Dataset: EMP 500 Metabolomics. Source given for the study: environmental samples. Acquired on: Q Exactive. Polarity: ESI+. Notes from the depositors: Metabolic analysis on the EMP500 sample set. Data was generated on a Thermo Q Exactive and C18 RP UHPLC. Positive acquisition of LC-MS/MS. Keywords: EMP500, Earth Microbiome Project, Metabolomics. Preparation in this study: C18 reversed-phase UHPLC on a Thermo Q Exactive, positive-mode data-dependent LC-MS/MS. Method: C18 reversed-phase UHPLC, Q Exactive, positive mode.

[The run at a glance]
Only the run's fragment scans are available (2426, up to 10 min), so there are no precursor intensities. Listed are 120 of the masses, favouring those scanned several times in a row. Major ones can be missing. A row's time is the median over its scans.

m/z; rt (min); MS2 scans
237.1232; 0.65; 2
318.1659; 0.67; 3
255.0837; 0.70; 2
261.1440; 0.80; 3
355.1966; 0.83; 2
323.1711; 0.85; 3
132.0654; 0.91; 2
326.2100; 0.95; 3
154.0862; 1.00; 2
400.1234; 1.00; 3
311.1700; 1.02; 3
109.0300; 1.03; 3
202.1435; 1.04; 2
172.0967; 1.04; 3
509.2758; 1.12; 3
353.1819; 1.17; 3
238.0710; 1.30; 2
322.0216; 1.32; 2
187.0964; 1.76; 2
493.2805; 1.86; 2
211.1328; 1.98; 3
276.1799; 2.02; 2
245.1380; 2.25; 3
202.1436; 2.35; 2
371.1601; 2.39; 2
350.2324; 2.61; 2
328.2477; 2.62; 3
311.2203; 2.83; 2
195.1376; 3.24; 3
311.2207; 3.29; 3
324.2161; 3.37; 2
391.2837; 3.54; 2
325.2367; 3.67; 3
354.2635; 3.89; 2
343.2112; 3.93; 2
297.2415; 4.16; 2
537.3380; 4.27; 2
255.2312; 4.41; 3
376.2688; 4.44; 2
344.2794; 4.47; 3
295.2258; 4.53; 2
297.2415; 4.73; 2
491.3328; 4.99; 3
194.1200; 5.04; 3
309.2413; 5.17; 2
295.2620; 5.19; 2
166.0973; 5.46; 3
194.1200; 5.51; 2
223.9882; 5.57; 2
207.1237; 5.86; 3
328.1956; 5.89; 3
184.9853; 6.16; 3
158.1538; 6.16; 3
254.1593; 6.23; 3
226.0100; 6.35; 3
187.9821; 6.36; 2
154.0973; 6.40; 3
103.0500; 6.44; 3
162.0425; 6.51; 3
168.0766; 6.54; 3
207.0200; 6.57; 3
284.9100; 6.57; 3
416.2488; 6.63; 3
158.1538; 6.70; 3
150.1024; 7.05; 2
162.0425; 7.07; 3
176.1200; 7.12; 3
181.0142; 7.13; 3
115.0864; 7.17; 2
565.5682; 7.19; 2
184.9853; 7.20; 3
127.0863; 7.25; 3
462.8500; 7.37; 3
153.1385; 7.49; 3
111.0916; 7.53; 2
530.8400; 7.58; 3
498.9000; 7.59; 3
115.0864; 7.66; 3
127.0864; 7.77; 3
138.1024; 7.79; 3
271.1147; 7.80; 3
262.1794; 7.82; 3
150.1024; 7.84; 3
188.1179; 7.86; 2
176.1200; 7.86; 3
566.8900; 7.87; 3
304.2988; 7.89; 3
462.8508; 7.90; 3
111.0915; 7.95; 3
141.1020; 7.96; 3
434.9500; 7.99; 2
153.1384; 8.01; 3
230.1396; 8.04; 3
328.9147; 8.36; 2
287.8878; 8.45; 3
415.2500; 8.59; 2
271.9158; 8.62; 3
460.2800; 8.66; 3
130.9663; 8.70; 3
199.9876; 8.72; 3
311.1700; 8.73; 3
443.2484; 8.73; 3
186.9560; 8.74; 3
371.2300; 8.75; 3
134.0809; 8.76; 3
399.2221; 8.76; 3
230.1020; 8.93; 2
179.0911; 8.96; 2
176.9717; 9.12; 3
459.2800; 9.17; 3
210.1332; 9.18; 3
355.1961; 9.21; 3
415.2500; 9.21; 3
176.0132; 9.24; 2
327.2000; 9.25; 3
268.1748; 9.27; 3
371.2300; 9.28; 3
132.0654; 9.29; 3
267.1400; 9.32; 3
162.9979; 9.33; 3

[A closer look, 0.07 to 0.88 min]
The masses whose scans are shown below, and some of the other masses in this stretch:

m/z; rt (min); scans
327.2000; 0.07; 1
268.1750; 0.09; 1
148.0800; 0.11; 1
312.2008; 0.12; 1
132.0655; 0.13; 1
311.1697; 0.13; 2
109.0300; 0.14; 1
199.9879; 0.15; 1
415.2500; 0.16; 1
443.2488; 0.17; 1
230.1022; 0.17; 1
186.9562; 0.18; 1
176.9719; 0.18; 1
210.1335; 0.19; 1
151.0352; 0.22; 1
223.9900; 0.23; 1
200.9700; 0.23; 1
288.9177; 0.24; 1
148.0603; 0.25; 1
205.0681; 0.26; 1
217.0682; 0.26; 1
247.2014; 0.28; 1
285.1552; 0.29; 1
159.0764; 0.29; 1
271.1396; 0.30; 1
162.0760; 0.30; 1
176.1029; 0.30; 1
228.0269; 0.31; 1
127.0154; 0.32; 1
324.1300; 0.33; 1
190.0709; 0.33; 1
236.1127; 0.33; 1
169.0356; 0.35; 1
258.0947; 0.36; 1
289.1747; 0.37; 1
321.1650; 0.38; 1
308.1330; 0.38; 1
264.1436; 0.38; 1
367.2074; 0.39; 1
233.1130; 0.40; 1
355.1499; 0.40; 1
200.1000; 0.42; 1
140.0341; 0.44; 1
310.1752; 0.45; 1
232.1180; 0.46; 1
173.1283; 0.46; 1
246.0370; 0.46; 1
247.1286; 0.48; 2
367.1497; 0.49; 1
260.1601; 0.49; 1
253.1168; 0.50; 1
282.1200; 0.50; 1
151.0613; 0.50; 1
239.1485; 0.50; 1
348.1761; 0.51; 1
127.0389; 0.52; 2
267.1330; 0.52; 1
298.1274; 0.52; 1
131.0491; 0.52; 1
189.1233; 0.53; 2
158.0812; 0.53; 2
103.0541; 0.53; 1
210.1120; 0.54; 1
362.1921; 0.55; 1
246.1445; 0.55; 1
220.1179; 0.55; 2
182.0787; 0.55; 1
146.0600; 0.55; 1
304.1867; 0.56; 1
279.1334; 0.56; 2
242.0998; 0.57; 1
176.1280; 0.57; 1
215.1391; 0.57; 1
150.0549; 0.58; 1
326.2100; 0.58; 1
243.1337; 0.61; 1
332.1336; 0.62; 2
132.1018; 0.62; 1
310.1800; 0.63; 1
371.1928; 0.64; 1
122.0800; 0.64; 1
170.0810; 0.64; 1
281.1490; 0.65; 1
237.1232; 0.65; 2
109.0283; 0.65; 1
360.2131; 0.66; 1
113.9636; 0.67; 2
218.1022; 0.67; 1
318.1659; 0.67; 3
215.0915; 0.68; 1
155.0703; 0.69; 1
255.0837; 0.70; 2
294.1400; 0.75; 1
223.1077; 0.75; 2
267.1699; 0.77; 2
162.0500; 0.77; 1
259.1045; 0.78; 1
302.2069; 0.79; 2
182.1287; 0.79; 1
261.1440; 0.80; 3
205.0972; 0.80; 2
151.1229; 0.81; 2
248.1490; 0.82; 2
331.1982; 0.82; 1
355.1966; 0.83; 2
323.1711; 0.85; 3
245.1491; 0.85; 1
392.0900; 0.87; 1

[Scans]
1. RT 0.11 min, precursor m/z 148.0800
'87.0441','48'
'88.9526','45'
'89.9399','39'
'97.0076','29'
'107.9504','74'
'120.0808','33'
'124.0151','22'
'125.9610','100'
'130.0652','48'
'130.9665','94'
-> Unassigned.

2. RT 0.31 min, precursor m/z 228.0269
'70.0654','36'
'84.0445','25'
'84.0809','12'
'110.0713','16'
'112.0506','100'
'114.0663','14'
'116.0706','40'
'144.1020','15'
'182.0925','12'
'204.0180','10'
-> The ion is C7H11KNO5+. Another ion of the same compound would help confirm this.

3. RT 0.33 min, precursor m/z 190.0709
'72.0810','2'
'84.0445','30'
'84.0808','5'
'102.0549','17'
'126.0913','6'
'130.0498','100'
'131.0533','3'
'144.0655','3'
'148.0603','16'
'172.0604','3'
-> N-acetyl-dl-glutamic acid, C7H11NO5, [M+H]+, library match (level 2). SMILES CC(=O)NC(CCC(=O)O)C(=O)O. Belongs to Organic acids and derivatives / Carboxylic acids and derivatives.
Assigned peaks: m/z 84.0445 C4H6NO+ | m/z 84.0808 C5H10N+ | m/z 102.0549 C4H8NO2+ (loss of C3H4O3) | m/z 130.0498 C5H8NO3+ (loss of C2H4O2) | m/z 144.0655 C6H10NO3+ (loss of CH2O2) | m/z 148.0603 C5H10NO4+ (loss of C2H2O) | m/z 172.0604 C7H10NO4+ (loss of H2O)

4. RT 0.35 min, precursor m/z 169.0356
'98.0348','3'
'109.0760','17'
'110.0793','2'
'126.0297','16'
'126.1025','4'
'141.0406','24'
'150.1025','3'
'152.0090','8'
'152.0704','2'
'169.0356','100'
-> [M+H]+ of C5H4N4O3, probably Uric acid, O=c1[nH]c(=O)c2[nH]c(O)nc2[nH]1. Confidence 0.84. Likely class: Imidazopyrimidines.
Chance of each structure for C5H4N4O3 [M+H]+: Uric acid, O=c1[nH]c(=O)c2[nH]c(O)nc2[nH]1 (0.84) | 2,4-dihydro-1H-pyrazolo[4,3-d]pyrimidine-3,5,7-trione, O=c1[nH]c(=O)c2[nH][nH]c(=O)c2[nH]1 (0.04) | other (0.12)
Assigned peaks: m/z 98.0348 C3H4N3O+ (loss of C2HNO2) | m/z 126.0297 C4H4N3O2+ (loss of HNCO) | m/z 141.0406 C4H5N4O2+ (loss of CO) | m/z 169.0356 C5H5N4O3+ precursor

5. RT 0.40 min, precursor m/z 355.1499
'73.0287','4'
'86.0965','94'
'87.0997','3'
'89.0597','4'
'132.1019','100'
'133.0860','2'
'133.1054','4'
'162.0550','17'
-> Ion formula probably C16H23N2O7+. Confidence 0.52.
Assigned peaks: m/z 86.0965 C5H12N+ | m/z 132.1019 C6H14NO2+ | m/z 162.0550 C9H8NO2+

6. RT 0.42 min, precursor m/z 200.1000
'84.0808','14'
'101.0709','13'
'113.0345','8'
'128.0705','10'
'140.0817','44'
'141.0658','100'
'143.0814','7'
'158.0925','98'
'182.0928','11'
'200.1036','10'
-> Low-mass fragments fit 101.0709 C4H9N2O+.

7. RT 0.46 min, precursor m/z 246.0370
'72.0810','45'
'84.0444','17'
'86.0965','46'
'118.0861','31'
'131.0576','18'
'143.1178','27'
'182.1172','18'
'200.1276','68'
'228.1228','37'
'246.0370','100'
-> The ion is C10H9NNaO5+. Another ion of the same compound would help confirm this. Some main peaks are unassigned, so the spectrum may be mixed.

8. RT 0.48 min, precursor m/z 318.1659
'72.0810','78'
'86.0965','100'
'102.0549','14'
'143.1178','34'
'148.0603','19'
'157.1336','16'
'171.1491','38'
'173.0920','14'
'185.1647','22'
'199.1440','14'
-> C13H24N3O6+; most likely C13H23N3O6 as [M+H]+. No structure assigned. Confidence 0.98.
Chance of each structure for C13H23N3O6 [M+H]+: Ala-Val-Glu, CC(N)C(=O)NC(C(=O)NC(CCC(=O)O)C(=O)O)C(C)C (0.09) | Val-Ala-Glu, CC(NC(=O)C(N)C(C)C)C(=O)NC(CCC(=O)O)C(=O)O (0.07) | Gly-Ile-Glu, CCC(C)C(NC(=O)CN)C(=O)NC(CCC(=O)O)C(=O)O (0.03) | other (0.81)
Assigned peaks: m/z 72.0810 C4H10N+ | m/z 86.0965 C5H12N+ | m/z 102.0549 C4H8NO2+ | m/z 143.1178 C7H15N2O+ | m/z 148.0603 C5H10NO4+ | m/z 157.1336 C8H17N2O+ | m/z 171.1491 C9H19N2O+ | m/z 173.0920 C7H13N2O3+ | m/z 185.1647 C10H21N2O+ | m/z 199.1440 C10H19N2O2+

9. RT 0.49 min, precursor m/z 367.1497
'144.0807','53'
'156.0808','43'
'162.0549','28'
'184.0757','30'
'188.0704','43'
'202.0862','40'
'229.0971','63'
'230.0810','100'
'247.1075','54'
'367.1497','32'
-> Candidate ion formulas, none certain: C17H23N2O7+, score 0.87. The first would be C17H22N2O7 as [M+H]+. If C17H23N2O7+: assigned ions: 247.1075 C13H15N2O3+, 230.0810 C13H12NO3+, 229.0971 C13H13N2O2+, 202.0862 C12H12NO2+, 188.0704 C11H10NO2+, 184.0757 C12H10NO+, 162.0549 C9H8NO2+, 156.0808 C11H10N+, 144.0807 C10H10N+.

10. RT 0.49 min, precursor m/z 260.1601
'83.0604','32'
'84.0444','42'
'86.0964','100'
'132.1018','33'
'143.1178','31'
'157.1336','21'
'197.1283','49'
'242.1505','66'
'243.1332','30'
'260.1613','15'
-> C11H22N3O4+; most likely C11H21N3O4 as [M+H]+. No structure assigned. Confidence 0.95. Likely class: Carboxylic acids and derivatives.
Chance of each structure for C11H21N3O4 [M+H]+: Gln-Ile, CCC(C)C(NC(=O)C(N)CCC(N)=O)C(=O)O (0.10) | Gln-Leu, CC(C)CC(NC(=O)C(N)CCC(N)=O)C(=O)O (0.06) | other (0.84)
Assigned peaks: m/z 83.0604 C4H7N2+ | m/z 84.0444 C4H6NO+ | m/z 86.0964 C5H12N+ | m/z 132.1018 C6H14NO2+ | m/z 143.1178 C7H15N2O+ | m/z 157.1336 C8H17N2O+ | m/z 197.1283 C10H17N2O2+ (loss of CH5NO2) | m/z 242.1505 C11H20N3O3+ (loss of H2O) | m/z 243.1332 C11H19N2O4+ (loss of NH3) | m/z 260.1613 C11H22N3O4+ precursor

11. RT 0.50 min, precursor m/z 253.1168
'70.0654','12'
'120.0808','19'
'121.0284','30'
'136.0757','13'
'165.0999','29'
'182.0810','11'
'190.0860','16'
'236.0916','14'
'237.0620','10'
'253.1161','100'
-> Ion formula probably C10H18N2NaO4+. Another ion of the same compound would help confirm this. Confidence 0.71.
Assigned peaks: m/z 70.0654 C4H8N+ | m/z 120.0808 C8H10N+ | m/z 121.0284 C7H5O2+ | m/z 136.0757 C8H10NO+ | m/z 165.0999 C7H14N2NaO+ (loss of C3H4O3) | m/z 182.0810 C9H12NO3+ | m/z 253.1161 C10H18N2NaO4+ precursor

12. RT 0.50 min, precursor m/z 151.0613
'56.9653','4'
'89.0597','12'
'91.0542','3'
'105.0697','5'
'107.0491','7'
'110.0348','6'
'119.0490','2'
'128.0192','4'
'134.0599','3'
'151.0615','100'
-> Ion formula probably C6H7N4O+. This spectrum alone may not be enough to confirm it.

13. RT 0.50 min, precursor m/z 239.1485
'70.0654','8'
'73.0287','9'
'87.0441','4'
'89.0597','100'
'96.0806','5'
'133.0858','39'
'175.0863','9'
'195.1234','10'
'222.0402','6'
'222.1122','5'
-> Tentatively pentaethylene glycol, OCCOCCOCCOCCOCCO or a related isomer (C10H22O6, [M+H]+). Confidence 0.60. Likely class: Organooxygen compounds.
Chance of each structure for C10H22O6 [M+H]+: pentaethylene glycol, OCCOCCOCCOCCOCCO (0.45) | 2-[2-[1-[2-(2-hydroxyethoxy)ethoxy]ethoxy]ethoxy]ethanol, CC(OCCOCCO)OCCOCCO (0.04) | other (0.51)
Assigned peaks: m/z 73.0287 C3H5O2+ | m/z 87.0441 C4H7O2+ | m/z 89.0597 C4H9O2+ | m/z 133.0858 C6H13O3+ | m/z 195.1234 C8H19O5+ (loss of C2H4O)

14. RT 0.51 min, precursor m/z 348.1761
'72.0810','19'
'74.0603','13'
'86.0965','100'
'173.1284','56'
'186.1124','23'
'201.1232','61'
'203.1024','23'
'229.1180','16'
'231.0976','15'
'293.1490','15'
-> C14H26N3O7+; most likely C14H25N3O7 as [M+H]+. No structure assigned. Confidence 0.97. Likely class: Polypeptides.
Chance of each structure for C14H25N3O7 [M+H]+: Leu-Ser-Glu, CC(C)CC(N)C(=O)NC(CO)C(=O)NC(CCC(=O)O)C(=O)O (0.14) | other (0.86)
Assigned peaks: m/z 72.0810 C4H10N+ | m/z 74.0603 C3H8NO+ | m/z 86.0965 C5H12N+ | m/z 173.1284 C8H17N2O2+ | m/z 186.1124 C9H16NO3+ | m/z 201.1232 C9H17N2O3+ | m/z 203.1024 C8H15N2O4+ | m/z 229.1180 C10H17N2O4+ | m/z 231.0976 C9H15N2O5+

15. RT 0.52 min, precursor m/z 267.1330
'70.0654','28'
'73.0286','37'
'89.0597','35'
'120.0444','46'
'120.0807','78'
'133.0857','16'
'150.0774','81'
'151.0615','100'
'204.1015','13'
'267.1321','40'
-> C13H19N2O4+; most likely C13H18N2O4 as [M+H]+. No structure assigned. Confidence 0.88. Likely class: Carboxylic acids and derivatives. A better scan would help confirm this.
Assigned peaks: m/z 70.0654 C4H8N+ | m/z 73.0286 C3H5O2+ | m/z 89.0597 C4H9O2+ | m/z 120.0444 C7H6NO+ | m/z 120.0807 C8H10N+ | m/z 133.0857 C6H13O3+ | m/z 204.1015 C12H14NO2+ (loss of CH5NO2) | m/z 267.1321 C13H19N2O4+ precursor

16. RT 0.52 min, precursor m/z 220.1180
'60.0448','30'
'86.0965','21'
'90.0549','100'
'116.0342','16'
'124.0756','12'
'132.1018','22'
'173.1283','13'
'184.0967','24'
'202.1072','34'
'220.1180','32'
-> C9H17NO5, [M+H]+: pantothenic acid or an isomer (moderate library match). O=C(NCCC(=O)O)C(O)C(C)(C)CO. Class: Organic oxygen compounds / Organooxygen compounds.
Assigned peaks: m/z 86.0965 C5H12N+ | m/z 90.0549 C3H8NO2+ | m/z 116.0342 C4H6NO3+ | m/z 124.0756 C7H10NO+ | m/z 184.0967 C9H14NO3+ (loss of 2 H2O) | m/z 202.1072 C9H16NO4+ (loss of H2O) | m/z 220.1180 C9H18NO5+ precursor

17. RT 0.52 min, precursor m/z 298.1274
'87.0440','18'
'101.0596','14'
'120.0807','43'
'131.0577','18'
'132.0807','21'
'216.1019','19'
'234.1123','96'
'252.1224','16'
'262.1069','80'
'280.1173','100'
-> Level 3: related to the [M+H]+ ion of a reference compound, O=CC(NC(Cc1ccccc1)C(=O)O)C(O)C(O)C(O)CO, with -CH2O (-30.0106 Da). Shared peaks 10, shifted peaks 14. Ion C14H20NO6+, neutral C14H19NO6. The link is tentative.
Assigned peaks: m/z 87.0440 C4H7O2+ | m/z 120.0807 C8H10N+ | m/z 132.0807 C9H10N+ | m/z 216.1019 C13H14NO2+ | m/z 234.1123 C13H16NO3+ (loss of CH2O2 + H2O) | m/z 252.1224 C13H18NO4+ (loss of CH2O2) | m/z 262.1069 C14H16NO4+ (loss of 2 H2O) | m/z 280.1173 C14H18NO5+ (loss of H2O)

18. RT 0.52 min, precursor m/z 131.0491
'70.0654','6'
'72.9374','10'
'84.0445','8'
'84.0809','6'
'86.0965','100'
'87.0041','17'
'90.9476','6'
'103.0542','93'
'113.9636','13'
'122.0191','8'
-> Mass differences fit CO to 103.0542. Low-mass fragments fit 103.0542 C8H7+, 84.0809 C5H10N+, 70.0654 C4H8N+.

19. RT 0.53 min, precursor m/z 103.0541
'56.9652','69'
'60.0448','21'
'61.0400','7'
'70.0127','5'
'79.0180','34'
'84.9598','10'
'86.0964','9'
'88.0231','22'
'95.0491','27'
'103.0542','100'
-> No confident match or formula.

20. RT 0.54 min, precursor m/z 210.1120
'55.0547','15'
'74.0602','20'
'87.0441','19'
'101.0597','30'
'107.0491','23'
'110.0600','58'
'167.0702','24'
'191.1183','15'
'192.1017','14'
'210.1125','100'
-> C11H16NO3+; most likely C11H15NO3 as [M+H]+. No structure assigned. Confidence 0.82.
Assigned peaks: m/z 55.0547 C4H7+ | m/z 74.0602 C3H8NO+ | m/z 87.0441 C4H7O2+ | m/z 101.0597 C5H9O2+ | m/z 107.0491 C7H7O+ | m/z 110.0600 C6H8NO+ | m/z 167.0702 C9H11O3+ (loss of C2H5N) | m/z 192.1017 C11H14NO2+ (loss of H2O) | m/z 210.1125 C11H16NO3+ precursor

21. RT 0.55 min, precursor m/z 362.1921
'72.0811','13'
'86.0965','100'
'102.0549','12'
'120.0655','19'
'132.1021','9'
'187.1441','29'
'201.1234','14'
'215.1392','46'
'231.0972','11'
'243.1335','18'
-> C15H28N3O7+; most likely C15H27N3O7 as [M+H]+. No structure assigned. Confidence 0.98. Likely class: Polypeptides.
Chance of each structure for C15H27N3O7 [M+H]+: Leu-Glu-Thr, CC(C)CC(N)C(=O)NC(CCC(=O)O)C(=O)NC(C(=O)O)C(C)O (0.09) | Ile-Glu-Thr, CCC(C)C(N)C(=O)NC(CCC(=O)O)C(=O)NC(C(=O)O)C(C)O (0.05) | Leu-Thr-Glu, CC(C)CC(N)C(=O)NC(C(=O)NC(CCC(=O)O)C(=O)O)C(C)O (0.04) | other (0.82)
Assigned peaks: m/z 72.0811 C4H10N+ | m/z 86.0965 C5H12N+ | m/z 102.0549 C4H8NO2+ | m/z 120.0655 C4H10NO3+ | m/z 132.1021 C6H14NO2+ | m/z 187.1441 C9H19N2O2+ | m/z 201.1234 C9H17N2O3+ | m/z 215.1392 C10H19N2O3+ | m/z 231.0972 C9H15N2O5+ | m/z 243.1335 C11H19N2O4+

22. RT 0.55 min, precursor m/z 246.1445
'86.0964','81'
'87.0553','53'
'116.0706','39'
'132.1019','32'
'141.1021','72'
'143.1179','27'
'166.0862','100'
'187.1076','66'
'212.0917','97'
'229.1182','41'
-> C10H20N3O4+; most likely C10H19N3O4 as [M+H]+. No structure assigned. Confidence 0.97. Likely class: Carboxylic acids and derivatives.
Chance of each structure for C10H19N3O4 [M+H]+: Asparaginyl-Isoleucine, CCC(C)C(NC(=O)C(N)CC(N)=O)C(=O)O (0.18) | Asn-Leu, CC(C)CC(NC(=O)C(N)CC(N)=O)C(=O)O (0.04) | other (0.78)
Assigned peaks: m/z 86.0964 C5H12N+ | m/z 87.0553 C3H7N2O+ | m/z 116.0706 C5H10NO2+ | m/z 132.1019 C6H14NO2+ | m/z 141.1021 C7H13N2O+ | m/z 143.1179 C7H15N2O+ | m/z 166.0862 C9H12NO2+ | m/z 187.1076 C8H15N2O3+ (loss of C2H5NO) | m/z 229.1182 C10H17N2O4+ (loss of NH3)

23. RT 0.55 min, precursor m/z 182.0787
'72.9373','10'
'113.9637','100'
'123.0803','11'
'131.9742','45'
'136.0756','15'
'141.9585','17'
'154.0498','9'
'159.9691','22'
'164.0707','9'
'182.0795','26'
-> The ion is C7H13NNaO3+. Another ion of the same compound would help confirm this. Some main peaks are unassigned, so the spectrum may be mixed.

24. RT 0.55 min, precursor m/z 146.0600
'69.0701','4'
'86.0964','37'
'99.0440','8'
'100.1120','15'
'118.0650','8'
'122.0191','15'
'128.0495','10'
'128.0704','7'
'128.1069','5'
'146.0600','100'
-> Ion formula probably C9H8NO+.

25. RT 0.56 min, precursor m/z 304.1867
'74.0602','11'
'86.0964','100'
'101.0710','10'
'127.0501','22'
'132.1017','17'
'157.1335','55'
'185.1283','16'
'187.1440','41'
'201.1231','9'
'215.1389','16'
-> C13H26N3O5+; most likely C13H25N3O5 as [M+H]+. No structure assigned. Confidence 0.97. Likely class: Polypeptides.
Chance of each structure for C13H25N3O5 [M+H]+: Ile-Ala-Thr, CCC(C)C(N)C(=O)NC(C)C(=O)NC(C(=O)O)C(C)O (0.23) | Ile-Thr-Ala, CCC(C)C(N)C(=O)NC(C(=O)NC(C)C(=O)O)C(C)O (0.04) | other (0.73)
Assigned peaks: m/z 74.0602 C3H8NO+ | m/z 86.0964 C5H12N+ | m/z 101.0710 C4H9N2O+ | m/z 127.0501 C5H7N2O2+ | m/z 132.1017 C6H14NO2+ | m/z 157.1335 C8H17N2O+ | m/z 185.1283 C9H17N2O2+ | m/z 187.1440 C9H19N2O2+ | m/z 201.1231 C9H17N2O3+ | m/z 215.1389 C10H19N2O3+ (loss of C3H7NO2)

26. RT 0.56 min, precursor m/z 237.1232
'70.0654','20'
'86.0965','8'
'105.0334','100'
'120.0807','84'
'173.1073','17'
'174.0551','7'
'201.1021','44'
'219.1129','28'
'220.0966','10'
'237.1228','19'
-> The ion is C12H17N2O3+. Confidence 1.00.
Assigned peaks: m/z 70.0654 C4H8N+ | m/z 86.0965 C5H12N+ | m/z 105.0334 C7H5O+ | m/z 120.0807 C8H10N+ | m/z 173.1073 C11H13N2+ (loss of CH2O2 + H2O) | m/z 174.0551 C10H8NO2+ | m/z 201.1021 C12H13N2O+ (loss of 2 H2O) | m/z 219.1129 C12H15N2O2+ (loss of H2O) | m/z 220.0966 C12H14NO3+ (loss of NH3) | m/z 237.1228 C12H17N2O3+ precursor

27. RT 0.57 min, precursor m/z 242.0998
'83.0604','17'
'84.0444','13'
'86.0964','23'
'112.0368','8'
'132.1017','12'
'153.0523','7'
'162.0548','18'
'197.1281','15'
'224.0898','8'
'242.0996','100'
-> Comes out with scan 16, and together they fit one molecule, C9H17NO5, as [M+H]+ there and [M+Na]+ here. [M+Na]+ of C9H17NO5, probably pantothenic acid, CC(C)(CO)C(O)C(=O)NCCC(=O)O. Confidence 0.72.
Chance of each structure for C9H17NO5 [M+Na]+: pantothenic acid, CC(C)(CO)C(O)C(=O)NCCC(=O)O (0.72) | other (0.28)
Assigned peaks: m/z 84.0444 C4H6NO+ | m/z 86.0964 C5H12N+ | m/z 112.0368 C3H7NNaO2+ | m/z 132.1017 C6H14NO2+ | m/z 153.0523 C6H10NaO3+ (loss of C3H7NO2) | m/z 224.0898 C9H15NNaO4+ (loss of H2O) | m/z 242.0996 C9H17NNaO5+ precursor

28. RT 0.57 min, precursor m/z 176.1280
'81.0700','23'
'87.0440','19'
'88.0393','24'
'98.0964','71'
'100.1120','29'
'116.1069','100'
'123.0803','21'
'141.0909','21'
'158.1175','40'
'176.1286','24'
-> C8H18NO3+; most likely C8H17NO3 as [M+H]+. No structure assigned. Confidence 0.95. Likely class: Carboxylic acids and derivatives.
Chance of each structure for C8H17NO3 [M+H]+: CCCCC(O)C(N)CC(=O)O (in silico) (0.05) | Statine, CC(C)CC(N)C(O)CC(=O)O (0.05) | other (0.90)
Assigned peaks: m/z 81.0700 C6H9+ | m/z 87.0440 C4H7O2+ (loss of C4H11NO) | m/z 88.0393 C3H6NO2+ (loss of C5H12O) | m/z 98.0964 C6H12N+ (loss of C2H6O3) | m/z 100.1120 C6H14N+ (loss of C2H4O3) | m/z 116.1069 C6H14NO+ (loss of C2H4O2) | m/z 123.0803 C8H11O+ (loss of 2 H2O + NH3) | m/z 141.0909 C8H13O2+ (loss of H2O + NH3) | m/z 158.1175 C8H16NO2+ (loss of H2O) | m/z 176.1286 C8H18NO3+ precursor

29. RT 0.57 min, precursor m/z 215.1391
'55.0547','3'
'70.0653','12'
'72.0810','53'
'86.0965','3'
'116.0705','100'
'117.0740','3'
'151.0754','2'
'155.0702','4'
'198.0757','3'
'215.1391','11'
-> Level 2: Valylproline | C10H18N2O3 | [M+H]+ | CC(C)C(N)C(=O)N1CCCC1C(=O)O. Belongs to Organic acids and derivatives / Carboxylic acids and derivatives.
Assigned peaks: m/z 55.0547 C4H7+ | m/z 70.0653 C4H8N+ pyrrolinium (proline/pyrrolidine immonium) | m/z 72.0810 C4H10N+ valine immonium | m/z 86.0965 C5H12N+ | m/z 116.0705 C5H10NO2+ (loss of C5H9NO) | m/z 215.1391 C10H19N2O3+ precursor

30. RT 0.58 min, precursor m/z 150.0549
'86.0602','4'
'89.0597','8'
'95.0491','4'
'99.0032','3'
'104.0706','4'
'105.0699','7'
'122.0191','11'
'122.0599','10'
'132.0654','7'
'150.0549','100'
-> Ion formula probably C8H8NO2+.

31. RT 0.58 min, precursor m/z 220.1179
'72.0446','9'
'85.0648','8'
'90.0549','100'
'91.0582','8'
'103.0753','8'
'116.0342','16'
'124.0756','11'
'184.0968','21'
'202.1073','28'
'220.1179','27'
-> Elutes with scan 27, and the two masses fit one molecule, C9H17NO5, as [M+Na]+ there and [M+H]+ here. Level 2: pantothenic acid | C9H17NO5 | [M+H]+ | CC(C)(CO)C(O)C(=O)NCCC(=O)O. Class: Organic oxygen compounds / Organooxygen compounds.
Assigned peaks: m/z 72.0446 C3H6NO+ | m/z 85.0648 C5H9O+ | m/z 90.0549 C3H8NO2+ | m/z 103.0753 C5H11O2+ | m/z 116.0342 C4H6NO3+ | m/z 124.0756 C7H10NO+ | m/z 184.0968 C9H14NO3+ (loss of 2 H2O) | m/z 202.1073 C9H16NO4+ (loss of H2O) | m/z 220.1179 C9H18NO5+ precursor

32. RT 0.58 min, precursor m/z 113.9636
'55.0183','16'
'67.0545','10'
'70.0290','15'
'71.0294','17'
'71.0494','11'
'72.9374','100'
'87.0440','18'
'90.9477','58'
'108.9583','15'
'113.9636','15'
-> Reads as iron adduct ion (FeC2H4NO+). Confidence 0.97.

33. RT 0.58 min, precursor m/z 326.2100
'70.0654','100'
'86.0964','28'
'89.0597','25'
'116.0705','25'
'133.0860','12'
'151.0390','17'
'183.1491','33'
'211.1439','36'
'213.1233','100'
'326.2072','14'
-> Low-mass fragments fit 116.0705 C5H10NO2+, 89.0597 C4H9O2+, 86.0964 C5H12N+, 70.0654 C4H8N+. Possible markers: 89.0597 (polyethylene glycol unit), 86.0964 (leucine or isoleucine immonium), 70.0654 (proline immonium).

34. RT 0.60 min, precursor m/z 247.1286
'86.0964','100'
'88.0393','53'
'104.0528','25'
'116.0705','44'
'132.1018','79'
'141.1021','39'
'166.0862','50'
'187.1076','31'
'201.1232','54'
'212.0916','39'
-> [M+H]+ of aspartylleucine (C10H18N2O5); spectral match. CC(C)CC(NC(=O)C(N)CC(=O)O)C(=O)O Regioisomers cannot be ruled out by MS2. Class: Organic acids and derivatives / Carboxylic acids and derivatives.
Assigned peaks: m/z 86.0964 C5H12N+ | m/z 88.0393 C3H6NO2+ | m/z 116.0705 C5H10NO2+ | m/z 132.1018 C6H14NO2+ | m/z 141.1021 C7H13N2O+ | m/z 166.0862 C9H12NO2+ | m/z 187.1076 C8H15N2O3+ (loss of C2H4O2) | m/z 201.1232 C9H17N2O3+ (loss of CH2O2) | m/z 212.0916 C10H14NO4+ (loss of H2O + NH3)

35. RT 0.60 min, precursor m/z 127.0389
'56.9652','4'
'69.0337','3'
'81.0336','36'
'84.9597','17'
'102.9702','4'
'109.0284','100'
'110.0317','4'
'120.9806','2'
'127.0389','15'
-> The ion is C6H7O3+. Confidence 1.00.
Assigned peaks: m/z 81.0336 C5H5O+ (loss of CH2O2) | m/z 109.0284 C6H5O2+ (loss of H2O) | m/z 127.0389 C6H7O3+ precursor

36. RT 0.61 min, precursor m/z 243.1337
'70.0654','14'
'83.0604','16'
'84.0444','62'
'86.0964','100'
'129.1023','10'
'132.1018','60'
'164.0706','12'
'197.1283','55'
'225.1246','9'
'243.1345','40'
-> The ion is C11H19N2O4+. Confidence 1.00. Likely class: Carboxylic acids and derivatives.
Assigned peaks: m/z 70.0654 C4H8N+ | m/z 83.0604 C4H7N2+ | m/z 84.0444 C4H6NO+ | m/z 86.0964 C5H12N+ | m/z 129.1023 C6H13N2O+ | m/z 132.1018 C6H14NO2+ | m/z 164.0706 C9H10NO2+ | m/z 197.1283 C10H17N2O2+ (loss of CH2O2) | m/z 243.1345 C11H19N2O4+ precursor

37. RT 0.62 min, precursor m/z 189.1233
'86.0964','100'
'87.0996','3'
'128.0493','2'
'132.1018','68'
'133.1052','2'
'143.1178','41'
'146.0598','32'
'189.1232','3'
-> C8H17N2O3+; most likely C8H16N2O3 as [M+H]+. No structure assigned. Confidence 0.96. Likely class: Carboxylic acids and derivatives.
Chance of each structure for C8H16N2O3 [M+H]+: Gly-Ile, CCC(C)C(NC(=O)CN)C(=O)O (0.15) | Gly-Leu, CC(C)CC(NC(=O)CN)C(=O)O (0.12) | other (0.73)
Assigned peaks: m/z 86.0964 C5H12N+ | m/z 132.1018 C6H14NO2+ (loss of C2H3NO) | m/z 143.1178 C7H15N2O+ (loss of CH2O2) | m/z 189.1232 C8H17N2O3+ precursor

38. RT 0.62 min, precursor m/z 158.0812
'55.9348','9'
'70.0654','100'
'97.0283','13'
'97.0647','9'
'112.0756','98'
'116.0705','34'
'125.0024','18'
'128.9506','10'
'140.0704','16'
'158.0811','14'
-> The ion is C7H12NO3+. Confidence 1.00.
Assigned peaks: m/z 70.0654 C4H8N+ (loss of C3H4O3) | m/z 97.0283 C5H5O2+ (loss of C2H7NO) | m/z 97.0647 C6H9O+ (loss of CH3NO2) | m/z 112.0756 C6H10NO+ (loss of CH2O2) | m/z 116.0705 C5H10NO2+ (loss of C2H2O) | m/z 140.0704 C7H10NO2+ (loss of H2O) | m/z 158.0811 C7H12NO3+ precursor

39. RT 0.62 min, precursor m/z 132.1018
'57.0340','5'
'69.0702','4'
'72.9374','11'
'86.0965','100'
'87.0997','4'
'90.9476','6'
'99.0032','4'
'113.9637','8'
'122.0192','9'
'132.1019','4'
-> C6H14NO2+; most likely C6H13NO2 as [M+H]+. No structure assigned. Confidence 0.97. Likely class: Carboxylic acids and derivatives.
Chance of each structure for C6H13NO2 [M+H]+: Leucine, CC(C)CC(N)C(=O)O (0.09) | Isoleucine, CCC(C)C(N)C(=O)O (0.09) | Norleucine, CCCCC(N)C(=O)O (0.05) | other (0.77)
Assigned peaks: m/z 57.0340 C3H5O+ (loss of C3H9NO) | m/z 86.0965 C5H12N+ (loss of CH2O2) | m/z 132.1019 C6H14NO2+ precursor

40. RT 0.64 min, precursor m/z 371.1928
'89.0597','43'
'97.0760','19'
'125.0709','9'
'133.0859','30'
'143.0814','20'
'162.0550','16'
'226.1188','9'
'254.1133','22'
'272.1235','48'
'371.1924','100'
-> Low-mass fragments fit 143.0814 C6H11N2O2+, 97.0760 C5H9N2+, 89.0597 C4H9O2+. Possible markers: 89.0597 (polyethylene glycol unit). Candidate ion formulas, none certain: C16H27N4O6+, score 0.31.

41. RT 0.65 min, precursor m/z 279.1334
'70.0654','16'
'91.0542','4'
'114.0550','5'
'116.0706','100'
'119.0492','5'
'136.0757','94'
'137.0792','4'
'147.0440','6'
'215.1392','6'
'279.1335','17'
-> C14H18N2O4, seen as [M+H]+. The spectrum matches tyrosyl-proline, NC(Cc1ccc(O)cc1)C(=O)N1CCCC1C(=O)O (MSI level 2). Class: Organic acids and derivatives > Carboxylic acids and derivatives.
Assigned peaks: m/z 70.0654 C4H8N+ pyrrolinium (proline/pyrrolidine immonium) | m/z 91.0542 C7H7+ benzyl/tropylium | m/z 114.0550 C5H8NO2+ | m/z 116.0706 C5H10NO2+ | m/z 119.0492 C8H7O+ | m/z 136.0757 C8H10NO+ tyrosine immonium | m/z 147.0440 C9H7O2+ | m/z 279.1335 C14H19N2O4+ precursor

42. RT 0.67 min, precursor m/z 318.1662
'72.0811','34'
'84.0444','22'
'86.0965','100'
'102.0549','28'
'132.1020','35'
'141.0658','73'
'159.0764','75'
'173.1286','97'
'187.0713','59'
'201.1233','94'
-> C13H24N3O6+; most likely C13H23N3O6 as [M+H]+. No structure assigned. Confidence 0.96.
Assigned peaks: m/z 72.0811 C4H10N+ | m/z 84.0444 C4H6NO+ | m/z 86.0965 C5H12N+ | m/z 102.0549 C4H8NO2+ | m/z 132.1020 C6H14NO2+ | m/z 141.0658 C6H9N2O2+ | m/z 159.0764 C6H11N2O3+ | m/z 173.1286 C8H17N2O2+ | m/z 187.0713 C7H11N2O4+ | m/z 201.1233 C9H17N2O3+

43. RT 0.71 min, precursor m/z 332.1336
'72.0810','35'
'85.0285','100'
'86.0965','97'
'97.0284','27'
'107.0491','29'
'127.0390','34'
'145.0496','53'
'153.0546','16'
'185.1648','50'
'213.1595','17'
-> The ion is C14H22NO8+. Confidence 0.99.
Assigned peaks: m/z 85.0285 C4H5O2+ | m/z 97.0284 C5H5O2+ | m/z 107.0491 C7H7O+ | m/z 127.0390 C6H7O3+ | m/z 145.0496 C6H9O4+ | m/z 153.0546 C8H9O3+

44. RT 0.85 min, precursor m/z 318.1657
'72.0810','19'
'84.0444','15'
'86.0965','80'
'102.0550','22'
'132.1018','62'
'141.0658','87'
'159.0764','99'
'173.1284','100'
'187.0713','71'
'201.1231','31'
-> C13H24N3O6+; most likely C13H23N3O6 as [M+H]+. No structure assigned. Confidence 1.00.
Assigned peaks: m/z 72.0810 C4H10N+ | m/z 84.0444 C4H6NO+ | m/z 86.0965 C5H12N+ | m/z 102.0550 C4H8NO2+ | m/z 132.1018 C6H14NO2+ | m/z 141.0658 C6H9N2O2+ | m/z 159.0764 C6H11N2O3+ | m/z 173.1284 C8H17N2O2+ | m/z 187.0713 C7H11N2O4+ | m/z 201.1231 C9H17N2O3+

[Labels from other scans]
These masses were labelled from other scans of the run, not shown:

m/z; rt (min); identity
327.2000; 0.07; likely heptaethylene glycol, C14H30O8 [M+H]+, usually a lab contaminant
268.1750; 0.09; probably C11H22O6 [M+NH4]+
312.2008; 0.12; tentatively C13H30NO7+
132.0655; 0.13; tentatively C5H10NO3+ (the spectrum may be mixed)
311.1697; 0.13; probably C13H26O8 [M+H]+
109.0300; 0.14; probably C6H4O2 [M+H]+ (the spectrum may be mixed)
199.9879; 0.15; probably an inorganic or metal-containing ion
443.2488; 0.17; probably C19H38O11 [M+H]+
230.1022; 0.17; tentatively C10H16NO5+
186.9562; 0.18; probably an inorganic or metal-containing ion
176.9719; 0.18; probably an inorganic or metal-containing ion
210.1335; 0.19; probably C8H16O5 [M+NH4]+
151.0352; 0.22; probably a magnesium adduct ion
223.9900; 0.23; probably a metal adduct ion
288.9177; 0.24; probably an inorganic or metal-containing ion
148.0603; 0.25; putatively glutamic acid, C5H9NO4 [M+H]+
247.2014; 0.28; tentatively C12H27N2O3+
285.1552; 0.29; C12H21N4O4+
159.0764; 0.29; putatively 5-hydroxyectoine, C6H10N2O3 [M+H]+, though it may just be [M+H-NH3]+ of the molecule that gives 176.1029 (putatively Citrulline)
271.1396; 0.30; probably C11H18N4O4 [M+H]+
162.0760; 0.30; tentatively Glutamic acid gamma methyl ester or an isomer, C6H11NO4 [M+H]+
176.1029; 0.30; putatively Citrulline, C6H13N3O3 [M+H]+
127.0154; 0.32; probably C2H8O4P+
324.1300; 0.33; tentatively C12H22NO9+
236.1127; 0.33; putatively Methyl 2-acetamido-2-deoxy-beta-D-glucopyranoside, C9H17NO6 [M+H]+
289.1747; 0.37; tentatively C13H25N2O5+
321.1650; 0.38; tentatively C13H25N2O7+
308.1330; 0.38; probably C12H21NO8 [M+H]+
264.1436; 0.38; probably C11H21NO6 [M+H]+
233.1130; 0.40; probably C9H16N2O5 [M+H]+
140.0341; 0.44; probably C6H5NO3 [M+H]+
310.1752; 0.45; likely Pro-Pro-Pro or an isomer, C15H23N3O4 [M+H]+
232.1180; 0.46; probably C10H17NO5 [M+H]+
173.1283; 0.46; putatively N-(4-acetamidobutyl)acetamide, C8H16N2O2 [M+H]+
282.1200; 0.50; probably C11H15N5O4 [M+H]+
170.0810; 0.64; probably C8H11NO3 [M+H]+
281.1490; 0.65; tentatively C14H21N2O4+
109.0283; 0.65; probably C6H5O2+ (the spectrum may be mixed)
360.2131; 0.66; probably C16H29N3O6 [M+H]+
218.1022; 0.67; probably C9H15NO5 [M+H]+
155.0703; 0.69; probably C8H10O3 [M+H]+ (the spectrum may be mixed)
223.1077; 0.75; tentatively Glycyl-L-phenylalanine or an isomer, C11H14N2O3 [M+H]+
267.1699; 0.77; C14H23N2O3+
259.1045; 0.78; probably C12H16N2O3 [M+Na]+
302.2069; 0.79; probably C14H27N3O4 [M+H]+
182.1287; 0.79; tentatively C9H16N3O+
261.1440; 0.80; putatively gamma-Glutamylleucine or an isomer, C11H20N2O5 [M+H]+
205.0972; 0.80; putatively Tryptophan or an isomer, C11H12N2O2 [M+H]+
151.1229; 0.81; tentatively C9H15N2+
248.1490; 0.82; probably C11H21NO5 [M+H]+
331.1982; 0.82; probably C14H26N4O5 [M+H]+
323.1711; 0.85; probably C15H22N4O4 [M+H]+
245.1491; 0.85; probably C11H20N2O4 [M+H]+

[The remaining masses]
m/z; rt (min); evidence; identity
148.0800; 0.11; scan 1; no label
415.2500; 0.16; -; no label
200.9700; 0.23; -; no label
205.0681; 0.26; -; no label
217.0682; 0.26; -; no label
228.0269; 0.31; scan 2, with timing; probably [M+K]+ of the molecule that gives 190.0709 (putatively N-acetyl-dl-glutamic acid)
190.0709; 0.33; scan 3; putatively N-acetyl-dl-glutamic acid, C7H11NO5 [M+H]+
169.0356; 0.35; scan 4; likely Uric acid, C5H4N4O3 [M+H]+
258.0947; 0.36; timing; probably [M+Na]+ of the molecule that gives 236.1127 (C9H17NO6)
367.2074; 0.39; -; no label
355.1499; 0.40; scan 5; tentatively C16H23N2O7+
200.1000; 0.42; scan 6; no label
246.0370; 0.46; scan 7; probably C10H9NNaO5+ (the spectrum may be mixed)
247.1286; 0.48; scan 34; putatively aspartylleucine or an isomer, C10H18N2O5 [M+H]+
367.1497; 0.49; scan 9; no label
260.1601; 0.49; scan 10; probably C11H21N3O4 [M+H]+
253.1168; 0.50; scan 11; tentatively C10H18N2NaO4+
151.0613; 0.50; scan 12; tentatively C6H7N4O+
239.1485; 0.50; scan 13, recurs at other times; tentatively pentaethylene glycol or an isomer, C10H22O6 [M+H]+, usually a lab contaminant (perhaps background, or a peak's tail)
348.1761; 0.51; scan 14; probably C14H25N3O7 [M+H]+
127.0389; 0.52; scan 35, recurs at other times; C6H7O3+ (perhaps background, or a peak's tail)
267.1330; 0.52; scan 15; probably C13H18N2O4 [M+H]+
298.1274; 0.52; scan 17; probably C14H19NO6 [M+H]+
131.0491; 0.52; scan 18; no label
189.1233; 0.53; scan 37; probably C8H16N2O3 [M+H]+
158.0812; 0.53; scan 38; C7H12NO3+
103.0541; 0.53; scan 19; no label
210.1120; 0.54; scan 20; probably C11H15NO3 [M+H]+
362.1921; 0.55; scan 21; probably C15H27N3O7 [M+H]+
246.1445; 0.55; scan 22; probably C10H19N3O4 [M+H]+
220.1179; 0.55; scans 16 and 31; putatively pantothenic acid, C9H17NO5 [M+H]+
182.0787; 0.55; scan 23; probably C7H13NNaO3+ (the spectrum may be mixed)
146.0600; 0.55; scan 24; tentatively C9H8NO+
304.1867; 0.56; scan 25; probably C13H25N3O5 [M+H]+
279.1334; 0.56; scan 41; putatively tyrosyl-proline, C14H18N2O4 [M+H]+
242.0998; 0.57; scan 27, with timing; probably [M+Na]+ of the molecule that gives 220.1179 (putatively pantothenic acid)
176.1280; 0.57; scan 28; probably C8H17NO3 [M+H]+
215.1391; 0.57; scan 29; putatively Valylproline, C10H18N2O3 [M+H]+
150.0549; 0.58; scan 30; tentatively C8H8NO2+
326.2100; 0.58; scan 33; no label
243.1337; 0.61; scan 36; C11H19N2O4+
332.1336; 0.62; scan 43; C14H22NO8+
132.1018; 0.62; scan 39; probably C6H13NO2 [M+H]+
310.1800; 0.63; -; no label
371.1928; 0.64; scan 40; no label
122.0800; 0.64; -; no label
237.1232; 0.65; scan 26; C12H17N2O3+
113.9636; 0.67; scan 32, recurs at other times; probably an iron adduct ion (perhaps background, or a peak's tail)
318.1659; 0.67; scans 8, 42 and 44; probably C13H23N3O6 [M+H]+
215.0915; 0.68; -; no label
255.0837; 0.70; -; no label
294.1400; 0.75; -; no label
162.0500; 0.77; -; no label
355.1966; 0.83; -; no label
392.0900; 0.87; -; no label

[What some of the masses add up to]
- At 0.33 min, 2 masses probably come from one molecule, putatively N-acetyl-dl-glutamic acid (C7H11NO5): 190.0709 [M+H]+ and 228.0269 [M+K]+.
- At 0.33 min, 2 masses probably come from one molecule, putatively Methyl 2-acetamido-2-deoxy-beta-D-glucopyranoside (C9H17NO6): 236.1127 [M+H]+ and 258.0947 [M+Na]+.
- At 0.55 min, 2 masses probably come from one molecule, putatively pantothenic acid (C9H17NO5): 220.1179 [M+H]+ and 242.0998 [M+Na]+.